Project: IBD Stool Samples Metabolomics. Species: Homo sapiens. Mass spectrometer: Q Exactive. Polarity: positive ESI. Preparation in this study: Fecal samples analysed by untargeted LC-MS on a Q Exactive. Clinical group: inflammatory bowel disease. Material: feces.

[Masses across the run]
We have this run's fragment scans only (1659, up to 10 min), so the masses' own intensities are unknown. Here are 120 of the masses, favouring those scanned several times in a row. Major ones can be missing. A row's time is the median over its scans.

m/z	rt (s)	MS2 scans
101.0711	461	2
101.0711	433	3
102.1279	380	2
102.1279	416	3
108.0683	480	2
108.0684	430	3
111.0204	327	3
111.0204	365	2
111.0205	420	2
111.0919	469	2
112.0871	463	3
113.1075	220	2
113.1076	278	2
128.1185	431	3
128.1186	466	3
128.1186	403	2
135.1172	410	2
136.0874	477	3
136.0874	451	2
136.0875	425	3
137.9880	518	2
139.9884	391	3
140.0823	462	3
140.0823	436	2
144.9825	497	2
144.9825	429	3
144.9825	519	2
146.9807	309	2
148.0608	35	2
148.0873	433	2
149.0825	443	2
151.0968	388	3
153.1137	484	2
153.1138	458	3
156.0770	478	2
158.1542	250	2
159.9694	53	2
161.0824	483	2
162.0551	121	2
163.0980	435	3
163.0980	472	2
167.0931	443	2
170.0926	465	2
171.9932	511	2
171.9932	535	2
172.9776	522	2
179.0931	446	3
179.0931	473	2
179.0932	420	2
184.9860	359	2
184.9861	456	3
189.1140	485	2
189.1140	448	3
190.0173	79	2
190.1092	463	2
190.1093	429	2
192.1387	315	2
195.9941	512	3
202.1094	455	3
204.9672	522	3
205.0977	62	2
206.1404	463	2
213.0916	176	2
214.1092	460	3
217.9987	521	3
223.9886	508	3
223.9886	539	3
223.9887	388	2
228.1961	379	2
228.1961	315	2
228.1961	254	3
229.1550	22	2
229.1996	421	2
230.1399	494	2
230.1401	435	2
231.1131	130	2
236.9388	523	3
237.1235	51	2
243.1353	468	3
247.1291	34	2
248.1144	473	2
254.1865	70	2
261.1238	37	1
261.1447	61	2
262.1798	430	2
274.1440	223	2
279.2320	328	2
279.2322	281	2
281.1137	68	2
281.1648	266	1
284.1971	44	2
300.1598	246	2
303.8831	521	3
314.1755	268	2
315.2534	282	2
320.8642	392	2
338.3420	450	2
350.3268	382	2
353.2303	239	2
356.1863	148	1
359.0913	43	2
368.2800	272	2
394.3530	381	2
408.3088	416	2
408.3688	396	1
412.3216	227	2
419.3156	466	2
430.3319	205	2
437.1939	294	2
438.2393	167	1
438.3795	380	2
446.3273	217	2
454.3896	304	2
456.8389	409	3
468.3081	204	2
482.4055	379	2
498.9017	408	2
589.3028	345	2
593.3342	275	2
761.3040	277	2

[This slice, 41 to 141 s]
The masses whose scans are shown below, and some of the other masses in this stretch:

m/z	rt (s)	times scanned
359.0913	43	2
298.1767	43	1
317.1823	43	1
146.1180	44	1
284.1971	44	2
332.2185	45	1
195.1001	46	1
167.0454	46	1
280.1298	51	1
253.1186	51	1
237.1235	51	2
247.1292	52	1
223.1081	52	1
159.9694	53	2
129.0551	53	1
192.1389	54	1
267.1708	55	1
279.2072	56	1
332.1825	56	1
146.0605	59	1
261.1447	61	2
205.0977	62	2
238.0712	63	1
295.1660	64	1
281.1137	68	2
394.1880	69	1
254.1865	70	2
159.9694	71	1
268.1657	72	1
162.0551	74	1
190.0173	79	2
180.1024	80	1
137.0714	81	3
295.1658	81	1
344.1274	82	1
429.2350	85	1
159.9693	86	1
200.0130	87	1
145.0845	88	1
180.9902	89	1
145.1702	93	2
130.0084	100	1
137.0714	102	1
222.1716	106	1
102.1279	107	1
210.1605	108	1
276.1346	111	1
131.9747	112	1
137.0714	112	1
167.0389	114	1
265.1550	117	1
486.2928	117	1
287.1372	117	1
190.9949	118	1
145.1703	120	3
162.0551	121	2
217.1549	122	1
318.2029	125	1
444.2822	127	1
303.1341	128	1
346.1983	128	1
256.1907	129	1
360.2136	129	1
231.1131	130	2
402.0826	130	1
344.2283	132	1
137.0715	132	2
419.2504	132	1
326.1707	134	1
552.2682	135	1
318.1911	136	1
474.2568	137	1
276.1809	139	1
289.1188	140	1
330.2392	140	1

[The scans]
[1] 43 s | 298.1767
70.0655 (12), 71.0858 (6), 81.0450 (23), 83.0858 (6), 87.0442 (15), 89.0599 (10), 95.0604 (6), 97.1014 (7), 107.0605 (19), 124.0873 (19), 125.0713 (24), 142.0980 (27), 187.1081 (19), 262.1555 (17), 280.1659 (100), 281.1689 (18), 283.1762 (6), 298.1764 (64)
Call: C14H24N3O4+; most likely C14H23N3O4 as [M+H]+. No structure assigned. Likely class: Fatty Acyls.
Possible structures for C14H23N3O4 [M+H]+ (probability):
O=C(O)CCCCCCC(=O)NC(CO)Cc1cnc[nH]1 (in silico) (20%)
none of these (80%)
Peak formulas, by exact mass:
298.1764: C14H24N3O4+ (precursor)
280.1659: C14H22N3O3+ loss of H2O
262.1555: C14H20N3O2+ loss of 2 H2O
187.1081: C8H15N2O3+ loss of C6H9NO
142.0980: C6H12N3O+ loss of C8H12O3
125.0713: C6H9N2O+ loss of C8H15NO3
124.0873: C6H10N3+ loss of C8H14O4
107.0605: C6H7N2+ loss of C8H17NO4
97.1014: C7H13+
95.0604: C5H7N2+
87.0442: C4H7O2+
83.0858: C6H11+
81.0450: C4H5N2+
71.0858: C5H11+
70.0655: C4H8N+

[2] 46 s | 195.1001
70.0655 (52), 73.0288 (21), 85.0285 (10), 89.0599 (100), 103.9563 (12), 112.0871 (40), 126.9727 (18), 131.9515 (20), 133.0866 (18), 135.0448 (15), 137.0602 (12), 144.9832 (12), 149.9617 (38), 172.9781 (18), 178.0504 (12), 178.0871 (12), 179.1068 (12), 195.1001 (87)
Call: Fragments with one fitting formula: 137.0602 C8H9O2+, 133.0866 C6H13O3+, 112.0871 C5H10N3+, 89.0599 C4H9O2+, 85.0285 C4H5O2+, 73.0288 C3H5O2+, 70.0655 C4H8N+. Often a marker: 133.0866 (polyethylene glycol unit), 89.0599 (polyethylene glycol unit), 70.0655 (proline immonium); isomers are possible.

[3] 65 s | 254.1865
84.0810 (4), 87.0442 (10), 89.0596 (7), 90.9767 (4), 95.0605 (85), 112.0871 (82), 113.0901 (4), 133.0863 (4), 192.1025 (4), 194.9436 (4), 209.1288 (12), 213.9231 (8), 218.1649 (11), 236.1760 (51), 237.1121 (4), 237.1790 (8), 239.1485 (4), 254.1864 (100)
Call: C13H24N3O2+; most likely C13H23N3O2 as [M+H]+. No structure assigned. Likely class: Fatty Acyls.
Peak formulas, by exact mass:
254.1864: C13H24N3O2+ (precursor)
236.1760: C13H22N3O+ loss of H2O
218.1649: C13H20N3+ loss of 2 H2O
209.1288: C11H17N2O2+ loss of C2H7N
112.0871: C5H10N3+ loss of C8H14O2
95.0605: C5H7N2+ loss of C8H17NO2
87.0442: C4H7O2+ loss of C9H17N3
84.0810: C5H10N+ loss of C8H14N2O2

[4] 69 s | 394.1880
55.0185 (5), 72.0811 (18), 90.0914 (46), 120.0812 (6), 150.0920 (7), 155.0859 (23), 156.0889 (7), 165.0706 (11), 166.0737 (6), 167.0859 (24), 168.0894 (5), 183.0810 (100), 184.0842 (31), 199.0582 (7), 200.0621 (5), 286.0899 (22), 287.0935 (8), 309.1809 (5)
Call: Fragments with one fitting formula: 165.0706 C13H9+, 155.0859 C12H11+, 150.0920 C9H12NO+, 120.0812 C8H10N+, 90.0914 C4H12NO+, 72.0811 C4H10N+.

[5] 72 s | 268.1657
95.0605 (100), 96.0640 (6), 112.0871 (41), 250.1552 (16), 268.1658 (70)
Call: C13H22N3O3+; most likely C13H21N3O3 as [M+H]+. No structure assigned. Likely class: Fatty Acyls.
Possible structures for C13H21N3O3 [M+H]+ (probability):
O=C(O)CCCCCCC(=O)NCCc1cnc[nH]1 (in silico) (18%)
none of these (82%)
Peak formulas, by exact mass:
268.1658: C13H22N3O3+ (precursor)
250.1552: C13H20N3O2+ loss of H2O
112.0871: C5H10N3+ loss of C8H12O3
95.0605: C5H7N2+ loss of C8H15NO3

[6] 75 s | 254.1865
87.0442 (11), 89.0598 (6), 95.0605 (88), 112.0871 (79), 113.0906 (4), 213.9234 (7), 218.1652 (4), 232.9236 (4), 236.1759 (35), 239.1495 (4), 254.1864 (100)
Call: C13H24N3O2+; most likely C13H23N3O2 as [M+H]+. No structure assigned. Likely class: Fatty Acyls.
Peak formulas, by exact mass:
254.1864: C13H24N3O2+ (precursor)
236.1759: C13H22N3O+ loss of H2O
218.1652: C13H20N3+ loss of 2 H2O
112.0871: C5H10N3+ loss of C8H14O2
95.0605: C5H7N2+ loss of C8H17NO2
87.0442: C4H7O2+ loss of C9H17N3

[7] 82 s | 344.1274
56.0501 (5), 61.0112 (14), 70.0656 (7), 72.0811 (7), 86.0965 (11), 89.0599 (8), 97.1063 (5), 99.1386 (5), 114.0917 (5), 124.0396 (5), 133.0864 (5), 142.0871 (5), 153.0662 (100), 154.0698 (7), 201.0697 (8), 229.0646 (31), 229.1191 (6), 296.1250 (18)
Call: Tentative formulas, best first: C14H22N3O5S+ 0.13. Mass differences fit CH4S to 296.1250. Fragments with one fitting formula: 153.0662 C7H9N2O2+, 133.0864 C6H13O3+, 114.0917 C6H12NO+, 89.0599 C4H9O2+, 86.0965 C5H12N+, 72.0811 C4H10N+, 70.0656 C4H8N+.

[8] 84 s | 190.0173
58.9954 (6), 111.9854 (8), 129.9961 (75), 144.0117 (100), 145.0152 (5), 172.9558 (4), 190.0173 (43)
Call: C6H8NO4S+; most likely C6H7NO4S as [M+H]+. No structure assigned.
Possible structures for C6H7NO4S [M+H]+ (probability):
COC(=O)C1=NC(C(=O)O)CS1 (in silico) (13%)
Lanthionine ketimine, O=C(O)C1=NC(C(=O)O)CSC1 (10%)
O=C(O)CC1N=C(C(=O)O)CS1 (9%)
none of these (68%)
Peak formulas, by exact mass:
190.0173: C6H8NO4S+ (precursor)
144.0117: C5H6NO2S+ loss of CH2O2
129.9961: C4H4NO2S+ loss of C2H4O2
111.9854: C4H2NOS+ loss of C2H6O3
58.9954: C2H3S+ loss of C4H5NO4

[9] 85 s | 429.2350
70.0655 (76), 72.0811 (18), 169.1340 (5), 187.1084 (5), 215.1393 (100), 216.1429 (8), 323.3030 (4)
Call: C19H33N4O7+; most likely C19H32N4O7 as [M+H]+. No structure assigned. Likely class: Polypeptides.
Possible structures for C19H32N4O7 [M+H]+ (probability):
CC(C)C(N)C(=O)NC(CC(=O)O)C(=O)N1CCCC1C(=O)NC(C(=O)O)C(C)C (in silico) (22%)
none of these (78%)
Peak formulas, by exact mass:
215.1393: C10H19N2O3+
187.1084: C8H15N2O3+
169.1340: C9H17N2O+
72.0811: C4H10N+
70.0655: C4H8N+

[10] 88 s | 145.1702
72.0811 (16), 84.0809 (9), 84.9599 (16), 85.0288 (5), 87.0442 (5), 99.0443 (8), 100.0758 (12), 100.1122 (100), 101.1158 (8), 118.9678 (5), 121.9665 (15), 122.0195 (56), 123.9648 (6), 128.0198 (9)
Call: C8H21N2+; most likely C8H20N2 as [M+H]+. No structure assigned.
Peak formulas, by exact mass:
100.1122: C6H14N+ loss of C2H7N
72.0811: C4H10N+ loss of C4H11N

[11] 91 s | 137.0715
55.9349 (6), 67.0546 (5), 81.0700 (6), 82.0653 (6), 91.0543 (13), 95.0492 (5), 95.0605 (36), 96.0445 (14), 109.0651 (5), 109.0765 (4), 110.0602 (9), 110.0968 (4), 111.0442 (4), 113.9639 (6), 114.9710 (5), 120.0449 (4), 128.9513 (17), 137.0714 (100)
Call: Composition C7H9N2O+; not identified further.
Peak formulas, by exact mass:
137.0714: C7H9N2O+ (precursor)
120.0449: C7H6NO+ loss of NH3
110.0602: C6H8NO+ loss of HCN
109.0765: C6H9N2+ loss of CO
96.0445: C5H6NO+ loss of C2H3N
95.0605: C5H7N2+ loss of C2H2O
95.0492: C6H7O+ loss of CH2N2
82.0653: C5H8N+ loss of C2HNO
81.0700: C6H9+ loss of CN2O
67.0546: C5H7+ loss of C2H2N2O

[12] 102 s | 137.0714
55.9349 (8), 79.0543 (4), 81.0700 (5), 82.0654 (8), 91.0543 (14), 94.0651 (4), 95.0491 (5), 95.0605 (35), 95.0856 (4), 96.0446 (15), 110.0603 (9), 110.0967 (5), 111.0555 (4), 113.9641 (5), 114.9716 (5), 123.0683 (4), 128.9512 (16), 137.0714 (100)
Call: Composition C7H9N2O+; not identified further.
Peak formulas, by exact mass:
137.0714: C7H9N2O+ (precursor)
111.0555: C5H7N2O+ loss of C2H2
110.0603: C6H8NO+ loss of HCN
96.0446: C5H6NO+ loss of C2H3N
95.0605: C5H7N2+ loss of C2H2O
95.0491: C6H7O+ loss of CH2N2
94.0651: C6H8N+ loss of HNCO
82.0654: C5H8N+ loss of C2HNO
81.0700: C6H9+ loss of CN2O
79.0543: C6H7+ loss of CH2N2O

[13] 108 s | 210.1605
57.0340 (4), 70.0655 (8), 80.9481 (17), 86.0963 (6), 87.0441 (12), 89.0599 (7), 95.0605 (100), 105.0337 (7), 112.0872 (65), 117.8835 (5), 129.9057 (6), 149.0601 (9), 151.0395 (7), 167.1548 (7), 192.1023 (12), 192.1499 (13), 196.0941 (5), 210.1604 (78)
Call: C11H20N3O+; most likely C11H19N3O as [M+H]+. No structure assigned. Likely class: Fatty Acyls.
Peak formulas, by exact mass:
210.1604: C11H20N3O+ (precursor)
192.1499: C11H18N3+ loss of H2O
167.1548: C10H19N2+ loss of HNCO
112.0872: C5H10N3+ loss of C6H10O
105.0337: C7H5O+
95.0605: C5H7N2+ loss of C6H13NO
86.0963: C5H12N+ loss of C6H8N2O
70.0655: C4H8N+ loss of C7H12N2O
57.0340: C3H5O+ loss of C8H15N3

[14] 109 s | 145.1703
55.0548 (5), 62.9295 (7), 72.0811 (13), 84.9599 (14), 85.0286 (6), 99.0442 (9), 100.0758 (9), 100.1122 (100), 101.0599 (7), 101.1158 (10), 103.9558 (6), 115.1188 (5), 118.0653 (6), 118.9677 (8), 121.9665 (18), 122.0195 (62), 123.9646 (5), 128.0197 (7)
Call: C8H21N2+; most likely C8H20N2 as [M+H]+. No structure assigned. Likely class: Organonitrogen compounds.
Peak formulas, by exact mass:
100.1122: C6H14N+ loss of C2H7N
72.0811: C4H10N+ loss of C4H11N
55.0548: C4H7+

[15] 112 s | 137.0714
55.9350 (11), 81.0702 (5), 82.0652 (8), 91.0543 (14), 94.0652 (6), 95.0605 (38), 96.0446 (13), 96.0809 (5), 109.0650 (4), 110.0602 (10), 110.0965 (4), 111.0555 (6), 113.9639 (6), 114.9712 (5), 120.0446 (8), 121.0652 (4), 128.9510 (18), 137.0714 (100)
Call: Composition C7H9N2O+; not identified further.
Peak formulas, by exact mass:
137.0714: C7H9N2O+ (precursor)
120.0446: C7H6NO+ loss of NH3
111.0555: C5H7N2O+ loss of C2H2
110.0602: C6H8NO+ loss of HCN
96.0446: C5H6NO+ loss of C2H3N
95.0605: C5H7N2+ loss of C2H2O
94.0652: C6H8N+ loss of HNCO
82.0652: C5H8N+ loss of C2HNO
81.0702: C6H9+ loss of CN2O

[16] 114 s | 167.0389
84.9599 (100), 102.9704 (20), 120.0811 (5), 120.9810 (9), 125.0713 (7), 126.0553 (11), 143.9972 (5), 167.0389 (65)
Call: Tentative composition C6H7N4S+. This spectrum alone may not be enough to confirm it. Some main peaks are unassigned, so the spectrum may be mixed.

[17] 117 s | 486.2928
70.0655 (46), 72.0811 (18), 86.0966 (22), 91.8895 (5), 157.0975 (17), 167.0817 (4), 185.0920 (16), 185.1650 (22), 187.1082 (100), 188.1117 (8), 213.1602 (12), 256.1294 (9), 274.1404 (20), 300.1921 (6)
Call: C22H40N5O7+; most likely C22H39N5O7 as [M+H]+. No structure assigned.
Possible structures for C22H39N5O7 [M+H]+ (probability):
CC(C)CC(NC(=O)C(N)C(C)C)C(=O)NC(CO)C(=O)N1CCCC1C(=O)NC(C)C(=O)O (11%)
CCC(C)C(NC(=O)C(N)C(C)C)C(=O)NC(CO)C(=O)N1CCCC1C(=O)NC(C)C(=O)O (in silico) (3%)
none of these (86%)
Peak formulas, by exact mass:
300.1921: C14H26N3O4+ loss of C8H14N2O3
274.1404: C11H20N3O5+
256.1294: C11H18N3O4+
213.1602: C11H21N2O2+
187.1082: C8H15N2O3+
185.1650: C10H21N2O+
185.0920: C8H13N2O3+
167.0817: C8H11N2O2+
157.0975: C7H13N2O2+
86.0966: C5H12N+
72.0811: C4H10N+
70.0655: C4H8N+

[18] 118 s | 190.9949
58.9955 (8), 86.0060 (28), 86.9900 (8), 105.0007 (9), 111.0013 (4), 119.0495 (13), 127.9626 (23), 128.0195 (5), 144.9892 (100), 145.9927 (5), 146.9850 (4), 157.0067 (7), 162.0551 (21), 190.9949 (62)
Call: Tentative formulas, best first: C5H7N2O2S2+ 0.79. If right, neutral C5H6N2O2S2, [M+H]+. Assuming C5H7N2O2S2+: peaks explained: 157.0067 C5H5N2O2S+, 144.9892 C4H5N2S2+, 127.9626 C4H2NS2+, 111.0013 C4H3N2S+, 105.0007 C3H5O2S+, 86.9900 C3H3OS+, 86.0060 C3H4NS+, 58.9955 C2H3S+. Mass differences fit CH2O2 to 144.9892.

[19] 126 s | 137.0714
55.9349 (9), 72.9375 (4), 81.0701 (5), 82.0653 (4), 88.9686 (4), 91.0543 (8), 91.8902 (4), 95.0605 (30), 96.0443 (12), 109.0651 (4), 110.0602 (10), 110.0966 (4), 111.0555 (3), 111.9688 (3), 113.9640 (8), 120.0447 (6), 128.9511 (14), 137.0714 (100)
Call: Composition C7H9N2O+; not identified further.
Peak formulas, by exact mass:
137.0714: C7H9N2O+ (precursor)
120.0447: C7H6NO+ loss of NH3
111.0555: C5H7N2O+ loss of C2H2
110.0602: C6H8NO+ loss of HCN
96.0443: C5H6NO+ loss of C2H3N
95.0605: C5H7N2+ loss of C2H2O
82.0653: C5H8N+ loss of C2HNO
81.0701: C6H9+ loss of CN2O

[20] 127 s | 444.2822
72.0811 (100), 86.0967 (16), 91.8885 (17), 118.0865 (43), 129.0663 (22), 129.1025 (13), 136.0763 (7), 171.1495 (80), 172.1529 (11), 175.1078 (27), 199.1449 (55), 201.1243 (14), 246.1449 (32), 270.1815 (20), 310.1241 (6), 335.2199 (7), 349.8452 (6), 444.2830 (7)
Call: C20H38N5O6+; most likely C20H37N5O6 as [M+H]+. No structure assigned. Likely class: Polypeptides.
Possible structures for C20H37N5O6 [M+H]+ (probability):
CC(NC(=O)C(NC(=O)C(N)C(C)C)C(C)C)C(=O)NCC(=O)NC(C(=O)O)C(C)C (in silico) (21%)
none of these (79%)
Peak formulas, by exact mass:
444.2830: C20H38N5O6+ (precursor)
270.1815: C13H24N3O3+ loss of C7H14N2O3
246.1449: C10H20N3O4+ loss of C10H18N2O2
201.1243: C9H17N2O3+
199.1449: C10H19N2O2+
175.1078: C7H15N2O3+
171.1495: C9H19N2O+
136.0763: C8H10NO+
129.1025: C6H13N2O+
129.0663: C5H9N2O2+
118.0865: C5H12NO2+
86.0967: C5H12N+
72.0811: C4H10N+

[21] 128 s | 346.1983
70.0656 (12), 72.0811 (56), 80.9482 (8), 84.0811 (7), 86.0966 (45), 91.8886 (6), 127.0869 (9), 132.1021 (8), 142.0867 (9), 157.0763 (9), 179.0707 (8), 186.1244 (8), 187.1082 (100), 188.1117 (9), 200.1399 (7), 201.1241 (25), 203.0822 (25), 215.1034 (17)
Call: [M+H]+ of C15H27N3O6; a weak lead is Asp-Val-Leu, CC(C)CC(NC(=O)C(NC(=O)C(N)CC(=O)O)C(C)C)C(=O)O or something close to it. Likely class: Polypeptides.
Possible structures for C15H27N3O6 [M+H]+ (probability):
Asp-Val-Leu, CC(C)CC(NC(=O)C(NC(=O)C(N)CC(=O)O)C(C)C)C(=O)O (29%)
Asp-Val-Ile, CCC(C)C(NC(=O)C(NC(=O)C(N)CC(=O)O)C(C)C)C(=O)O (12%)
none of these (59%)
Peak formulas, by exact mass:
215.1034: C9H15N2O4+ loss of C6H13NO2
201.1241: C9H17N2O3+ loss of C6H11NO3
200.1399: C9H18N3O2+ loss of C6H10O4
187.1082: C8H15N2O3+ loss of C7H13NO3
186.1244: C8H16N3O2+ loss of C7H12O4
179.0707: C10H11O3+
157.0763: C10H9N2+
142.0867: C7H12NO2+
132.1021: C6H14NO2+
127.0869: C6H11N2O+
86.0966: C5H12N+
84.0811: C5H10N+
72.0811: C4H10N+
70.0656: C4H8N+

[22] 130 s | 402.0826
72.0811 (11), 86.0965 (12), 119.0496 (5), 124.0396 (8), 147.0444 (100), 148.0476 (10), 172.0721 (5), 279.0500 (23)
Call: Composition C19H16NO9+; not identified further.
Peak formulas, by exact mass:
279.0500: C13H11O7+ loss of C6H5NO2
147.0444: C9H7O2+
124.0396: C6H6NO2+
119.0496: C8H7O+

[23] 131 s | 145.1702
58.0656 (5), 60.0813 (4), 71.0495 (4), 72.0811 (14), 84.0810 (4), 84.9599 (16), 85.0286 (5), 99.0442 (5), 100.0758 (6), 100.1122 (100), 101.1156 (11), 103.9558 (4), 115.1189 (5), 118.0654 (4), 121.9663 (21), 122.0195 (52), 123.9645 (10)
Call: C8H21N2+; most likely C8H20N2 as [M+H]+. No structure assigned. Likely class: Organonitrogen compounds.
Peak formulas, by exact mass:
100.1122: C6H14N+ loss of C2H7N
72.0811: C4H10N+ loss of C4H11N
60.0813: C3H10N+ loss of C5H11N
58.0656: C3H8N+ loss of C5H13N

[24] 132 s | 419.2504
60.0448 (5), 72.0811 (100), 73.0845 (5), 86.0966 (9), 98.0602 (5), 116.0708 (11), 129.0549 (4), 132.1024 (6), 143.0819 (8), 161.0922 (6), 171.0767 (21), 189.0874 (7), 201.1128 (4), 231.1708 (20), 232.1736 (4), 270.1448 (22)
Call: C18H35N4O7+; most likely C18H34N4O7 as [M+H]+. No structure assigned. Likely class: Carboxylic acids and derivatives.
Possible structures for C18H34N4O7 [M+H]+ (probability):
CC(C)CC(NC(=O)C(NC(=O)C(NC(=O)C(N)CO)C(C)O)C(C)C)C(=O)O (22%)
CCC(C)C(NC(=O)C(NC(=O)C(NC(=O)C(N)CO)C(C)O)C(C)C)C(=O)O (in silico) (3%)
none of these (75%)
Peak formulas, by exact mass:
270.1448: C12H20N3O4+ loss of C6H15NO3
231.1708: C11H23N2O3+ loss of C7H12N2O4
201.1128: C10H17O4+
189.0874: C7H13N2O4+
171.0767: C7H11N2O3+
161.0922: C6H13N2O3+
143.0819: C6H11N2O2+
132.1024: C6H14NO2+
129.0549: C6H9O3+
116.0708: C5H10NO2+
98.0602: C5H8NO+
86.0966: C5H12N+
72.0811: C4H10N+
60.0448: C2H6NO+

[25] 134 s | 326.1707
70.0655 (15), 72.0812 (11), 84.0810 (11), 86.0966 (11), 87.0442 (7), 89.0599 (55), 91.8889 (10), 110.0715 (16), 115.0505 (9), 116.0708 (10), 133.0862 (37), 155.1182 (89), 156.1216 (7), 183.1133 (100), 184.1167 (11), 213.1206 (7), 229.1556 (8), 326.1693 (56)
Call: Fragments with one fitting formula: 155.1182 C8H15N2O+, 133.0862 C6H13O3+, 116.0708 C5H10NO2+, 115.0505 C4H7N2O2+, 110.0715 C5H8N3+, 89.0599 C4H9O2+, 87.0442 C4H7O2+, 86.0966 C5H12N+, 84.0810 C5H10N+, 72.0812 C4H10N+, 70.0655 C4H8N+. Often a marker: 133.0862 (polyethylene glycol unit), 110.0715 (histidine immonium), 89.0599 (polyethylene glycol unit); isomers are possible.

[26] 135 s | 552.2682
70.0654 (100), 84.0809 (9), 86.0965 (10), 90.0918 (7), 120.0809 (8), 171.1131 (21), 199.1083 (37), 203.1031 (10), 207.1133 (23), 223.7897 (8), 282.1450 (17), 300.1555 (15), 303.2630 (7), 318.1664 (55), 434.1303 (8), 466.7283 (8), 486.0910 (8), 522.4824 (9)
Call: C25H38N5O9+; most likely C25H37N5O9 as [M+H]+. No structure assigned. Likely class: Polypeptides.
Possible structures for C25H37N5O9 [M+H]+ (probability):
CC(O)C(NC(=O)C(NC(=O)C1CCCN1C(=O)C(Cc1ccccc1)NC(=O)C(N)CO)C(C)O)C(=O)O (in silico) (20%)
none of these (80%)
Peak formulas, by exact mass:
318.1664: C13H24N3O6+
300.1555: C13H22N3O5+
282.1450: C13H20N3O4+
207.1133: C11H15N2O2+
203.1031: C8H15N2O4+
199.1083: C9H15N2O3+
171.1131: C8H15N2O2+
120.0809: C8H10N+
90.0918: C4H12NO+
86.0965: C5H12N+
84.0809: C5H10N+
70.0654: C4H8N+

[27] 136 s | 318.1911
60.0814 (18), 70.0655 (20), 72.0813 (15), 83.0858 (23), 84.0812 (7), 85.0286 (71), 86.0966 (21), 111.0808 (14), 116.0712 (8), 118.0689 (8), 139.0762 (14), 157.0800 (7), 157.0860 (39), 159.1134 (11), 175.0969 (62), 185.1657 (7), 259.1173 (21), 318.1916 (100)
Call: acylcarnitine; CAR 8:1;O2; C15H27NO6; [M+H]+. The places of the oxygens and of any double bond are not determined.
Peak formulas, by exact mass:
318.1916: C15H28NO6+ (precursor)
259.1173: C12H19O6+ loss of C3H9N
175.0969: C8H15O4+ loss of C7H13NO2
157.0860: C8H13O3+ loss of C7H15NO3
139.0762: C8H11O2+ loss of C7H17NO4
116.0712: C5H10NO2+
111.0808: C7H11O+
86.0966: C5H12N+
85.0286: C4H5O2+
84.0812: C5H10N+
83.0858: C6H11+
72.0813: C4H10N+
70.0655: C4H8N+
60.0814: C3H10N+

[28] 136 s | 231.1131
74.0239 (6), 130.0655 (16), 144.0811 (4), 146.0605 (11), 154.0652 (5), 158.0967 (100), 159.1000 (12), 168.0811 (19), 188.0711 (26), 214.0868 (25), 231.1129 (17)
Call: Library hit: Tetrahydroharman-3-carboxylic acid; C13H14N2O2; [M+H]+; c12[nH]c3ccccc3c1CC(C(=O)O)NC2C. No standard was run, so an isomer is possible. (Harmala alkaloids).
Peak formulas, by exact mass:
231.1129: C13H15N2O2+ (precursor)
214.0868: C13H12NO2+ loss of NH3
188.0711: C11H10NO2+ loss of C2H5N
168.0811: C12H10N+ loss of CH5NO2
158.0967: C11H12N+ loss of C2H3NO2
154.0652: C11H8N+ loss of C2H7NO2
146.0605: C9H8NO+ loss of C4H7NO
144.0811: C10H10N+ loss of C3H5NO2
130.0655: C9H8N+ indolylmethyl (quinolinium)
74.0239: C2H4NO2+ loss of C11H11N

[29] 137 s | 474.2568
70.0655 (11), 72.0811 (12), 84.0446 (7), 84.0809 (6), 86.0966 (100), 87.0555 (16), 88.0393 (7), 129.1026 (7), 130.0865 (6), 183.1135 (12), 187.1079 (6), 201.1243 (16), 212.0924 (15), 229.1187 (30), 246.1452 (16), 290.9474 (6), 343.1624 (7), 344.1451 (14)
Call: C20H36N5O8+; most likely C20H35N5O8 as [M+H]+. No structure assigned.
Peak formulas, by exact mass:
344.1451: C14H22N3O7+ loss of C6H14N2O
343.1624: C14H23N4O6+ loss of C6H13NO2
246.1452: C10H20N3O4+
229.1187: C10H17N2O4+
212.0924: C10H14NO4+
201.1243: C9H17N2O3+
187.1079: C8H15N2O3+
183.1135: C9H15N2O2+
130.0865: C6H12NO2+
129.1026: C6H13N2O+
88.0393: C3H6NO2+
87.0555: C3H7N2O+
86.0966: C5H12N+
84.0809: C5H10N+
84.0446: C4H6NO+
72.0811: C4H10N+
70.0655: C4H8N+

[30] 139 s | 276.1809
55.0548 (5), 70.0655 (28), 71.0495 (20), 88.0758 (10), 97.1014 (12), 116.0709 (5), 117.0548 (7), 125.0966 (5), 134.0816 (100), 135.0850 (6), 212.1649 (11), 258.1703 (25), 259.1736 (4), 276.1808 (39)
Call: C13H26NO5+; most likely C13H25NO5 as [M+H]+. No structure assigned.
Peak formulas, by exact mass:
276.1808: C13H26NO5+ (precursor)
258.1703: C13H24NO4+ loss of H2O
212.1649: C12H22NO2+ loss of CH2O2 + H2O
134.0816: C5H12NO3+ loss of C8H14O2
125.0966: C8H13O+ loss of C5H13NO4
117.0548: C5H9O3+ loss of C8H17NO2
116.0709: C5H10NO2+ loss of C8H16O3
97.1014: C7H13+ loss of C6H13NO5
88.0758: C4H10NO+ loss of C9H16O4
71.0495: C4H7O+
70.0655: C4H8N+
55.0548: C4H7+

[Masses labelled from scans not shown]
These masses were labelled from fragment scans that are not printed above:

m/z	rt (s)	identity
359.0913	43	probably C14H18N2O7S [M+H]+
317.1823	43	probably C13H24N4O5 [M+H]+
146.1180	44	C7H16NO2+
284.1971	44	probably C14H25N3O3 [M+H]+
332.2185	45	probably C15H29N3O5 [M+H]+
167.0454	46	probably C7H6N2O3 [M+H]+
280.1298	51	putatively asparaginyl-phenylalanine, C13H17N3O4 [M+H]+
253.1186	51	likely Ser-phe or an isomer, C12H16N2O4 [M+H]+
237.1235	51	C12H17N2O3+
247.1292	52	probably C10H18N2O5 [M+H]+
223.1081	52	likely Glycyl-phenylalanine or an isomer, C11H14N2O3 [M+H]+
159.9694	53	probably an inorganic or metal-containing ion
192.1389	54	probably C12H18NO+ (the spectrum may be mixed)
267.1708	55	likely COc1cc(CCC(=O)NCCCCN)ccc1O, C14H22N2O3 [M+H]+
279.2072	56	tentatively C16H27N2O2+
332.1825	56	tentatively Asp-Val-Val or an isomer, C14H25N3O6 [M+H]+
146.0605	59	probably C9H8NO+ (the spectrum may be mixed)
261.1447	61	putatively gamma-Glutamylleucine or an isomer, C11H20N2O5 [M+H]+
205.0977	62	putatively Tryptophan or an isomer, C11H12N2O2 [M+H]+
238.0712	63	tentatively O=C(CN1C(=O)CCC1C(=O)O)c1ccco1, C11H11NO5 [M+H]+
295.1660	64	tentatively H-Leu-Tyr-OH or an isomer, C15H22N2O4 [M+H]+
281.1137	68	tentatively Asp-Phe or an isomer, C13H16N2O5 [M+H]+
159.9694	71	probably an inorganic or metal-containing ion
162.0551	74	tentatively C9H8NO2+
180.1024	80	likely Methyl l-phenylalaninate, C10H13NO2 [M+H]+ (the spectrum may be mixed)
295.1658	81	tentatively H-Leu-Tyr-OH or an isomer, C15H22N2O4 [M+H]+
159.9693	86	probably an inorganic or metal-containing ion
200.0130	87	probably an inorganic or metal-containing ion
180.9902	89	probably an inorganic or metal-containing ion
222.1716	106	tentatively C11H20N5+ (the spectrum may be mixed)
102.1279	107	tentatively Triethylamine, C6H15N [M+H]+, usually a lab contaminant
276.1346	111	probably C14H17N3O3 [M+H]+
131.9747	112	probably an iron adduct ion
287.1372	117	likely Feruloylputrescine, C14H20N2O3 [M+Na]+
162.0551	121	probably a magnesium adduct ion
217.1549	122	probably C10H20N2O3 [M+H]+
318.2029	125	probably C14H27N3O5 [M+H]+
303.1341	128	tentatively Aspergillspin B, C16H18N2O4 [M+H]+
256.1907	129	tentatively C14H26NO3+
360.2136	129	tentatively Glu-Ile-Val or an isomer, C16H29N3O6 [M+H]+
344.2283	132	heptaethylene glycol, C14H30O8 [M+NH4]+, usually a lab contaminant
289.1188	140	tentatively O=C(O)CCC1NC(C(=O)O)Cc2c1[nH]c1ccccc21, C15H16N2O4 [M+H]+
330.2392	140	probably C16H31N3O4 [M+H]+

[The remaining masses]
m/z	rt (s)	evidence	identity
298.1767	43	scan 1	probably C14H23N3O4 [M+H]+
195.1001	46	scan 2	not assigned
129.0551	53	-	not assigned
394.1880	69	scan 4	not assigned
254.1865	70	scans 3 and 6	probably C13H23N3O2 [M+H]+
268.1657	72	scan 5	probably C13H21N3O3 [M+H]+
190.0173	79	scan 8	probably C6H7NO4S [M+H]+
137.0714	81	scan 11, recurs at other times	C7H9N2O+ (perhaps background, or a peak's tail)
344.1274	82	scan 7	not assigned
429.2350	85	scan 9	probably C19H32N4O7 [M+H]+
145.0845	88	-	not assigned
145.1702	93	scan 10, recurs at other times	probably C8H20N2 [M+H]+ (perhaps background, or a peak's tail)
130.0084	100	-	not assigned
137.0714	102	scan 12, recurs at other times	C7H9N2O+ (perhaps background, or a peak's tail)
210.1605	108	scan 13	probably C11H19N3O [M+H]+
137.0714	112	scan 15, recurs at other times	C7H9N2O+ (perhaps background, or a peak's tail)
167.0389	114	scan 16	tentatively C6H7N4S+ (the spectrum may be mixed)
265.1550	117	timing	probably [M+H]+ of the molecule that gives 287.1372 (likely Feruloylputrescine)
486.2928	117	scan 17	probably C22H39N5O7 [M+H]+
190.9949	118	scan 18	not assigned
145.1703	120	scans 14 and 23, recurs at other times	probably C8H20N2 [M+H]+ (perhaps background, or a peak's tail)
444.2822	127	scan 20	probably C20H37N5O6 [M+H]+
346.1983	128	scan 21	tentatively Asp-Val-Leu or an isomer, C15H27N3O6 [M+H]+
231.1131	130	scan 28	putatively Tetrahydroharman-3-carboxylic acid, C13H14N2O2 [M+H]+
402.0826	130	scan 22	C19H16NO9+
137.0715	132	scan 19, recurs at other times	C7H9N2O+ (perhaps background, or a peak's tail)
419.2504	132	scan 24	probably C18H34N4O7 [M+H]+
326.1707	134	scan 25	not assigned
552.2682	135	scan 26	probably C25H37N5O9 [M+H]+
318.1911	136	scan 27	CAR 8:1;O2, C15H27NO6 [M+H]+
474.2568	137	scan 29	probably C20H35N5O8 [M+H]+
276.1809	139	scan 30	probably C13H25NO5 [M+H]+

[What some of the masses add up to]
- At 117 s, 2 masses probably come from one molecule, likely Feruloylputrescine (C14H20N2O3): 287.1372 [M+Na]+ and 265.1550 [M+H]+.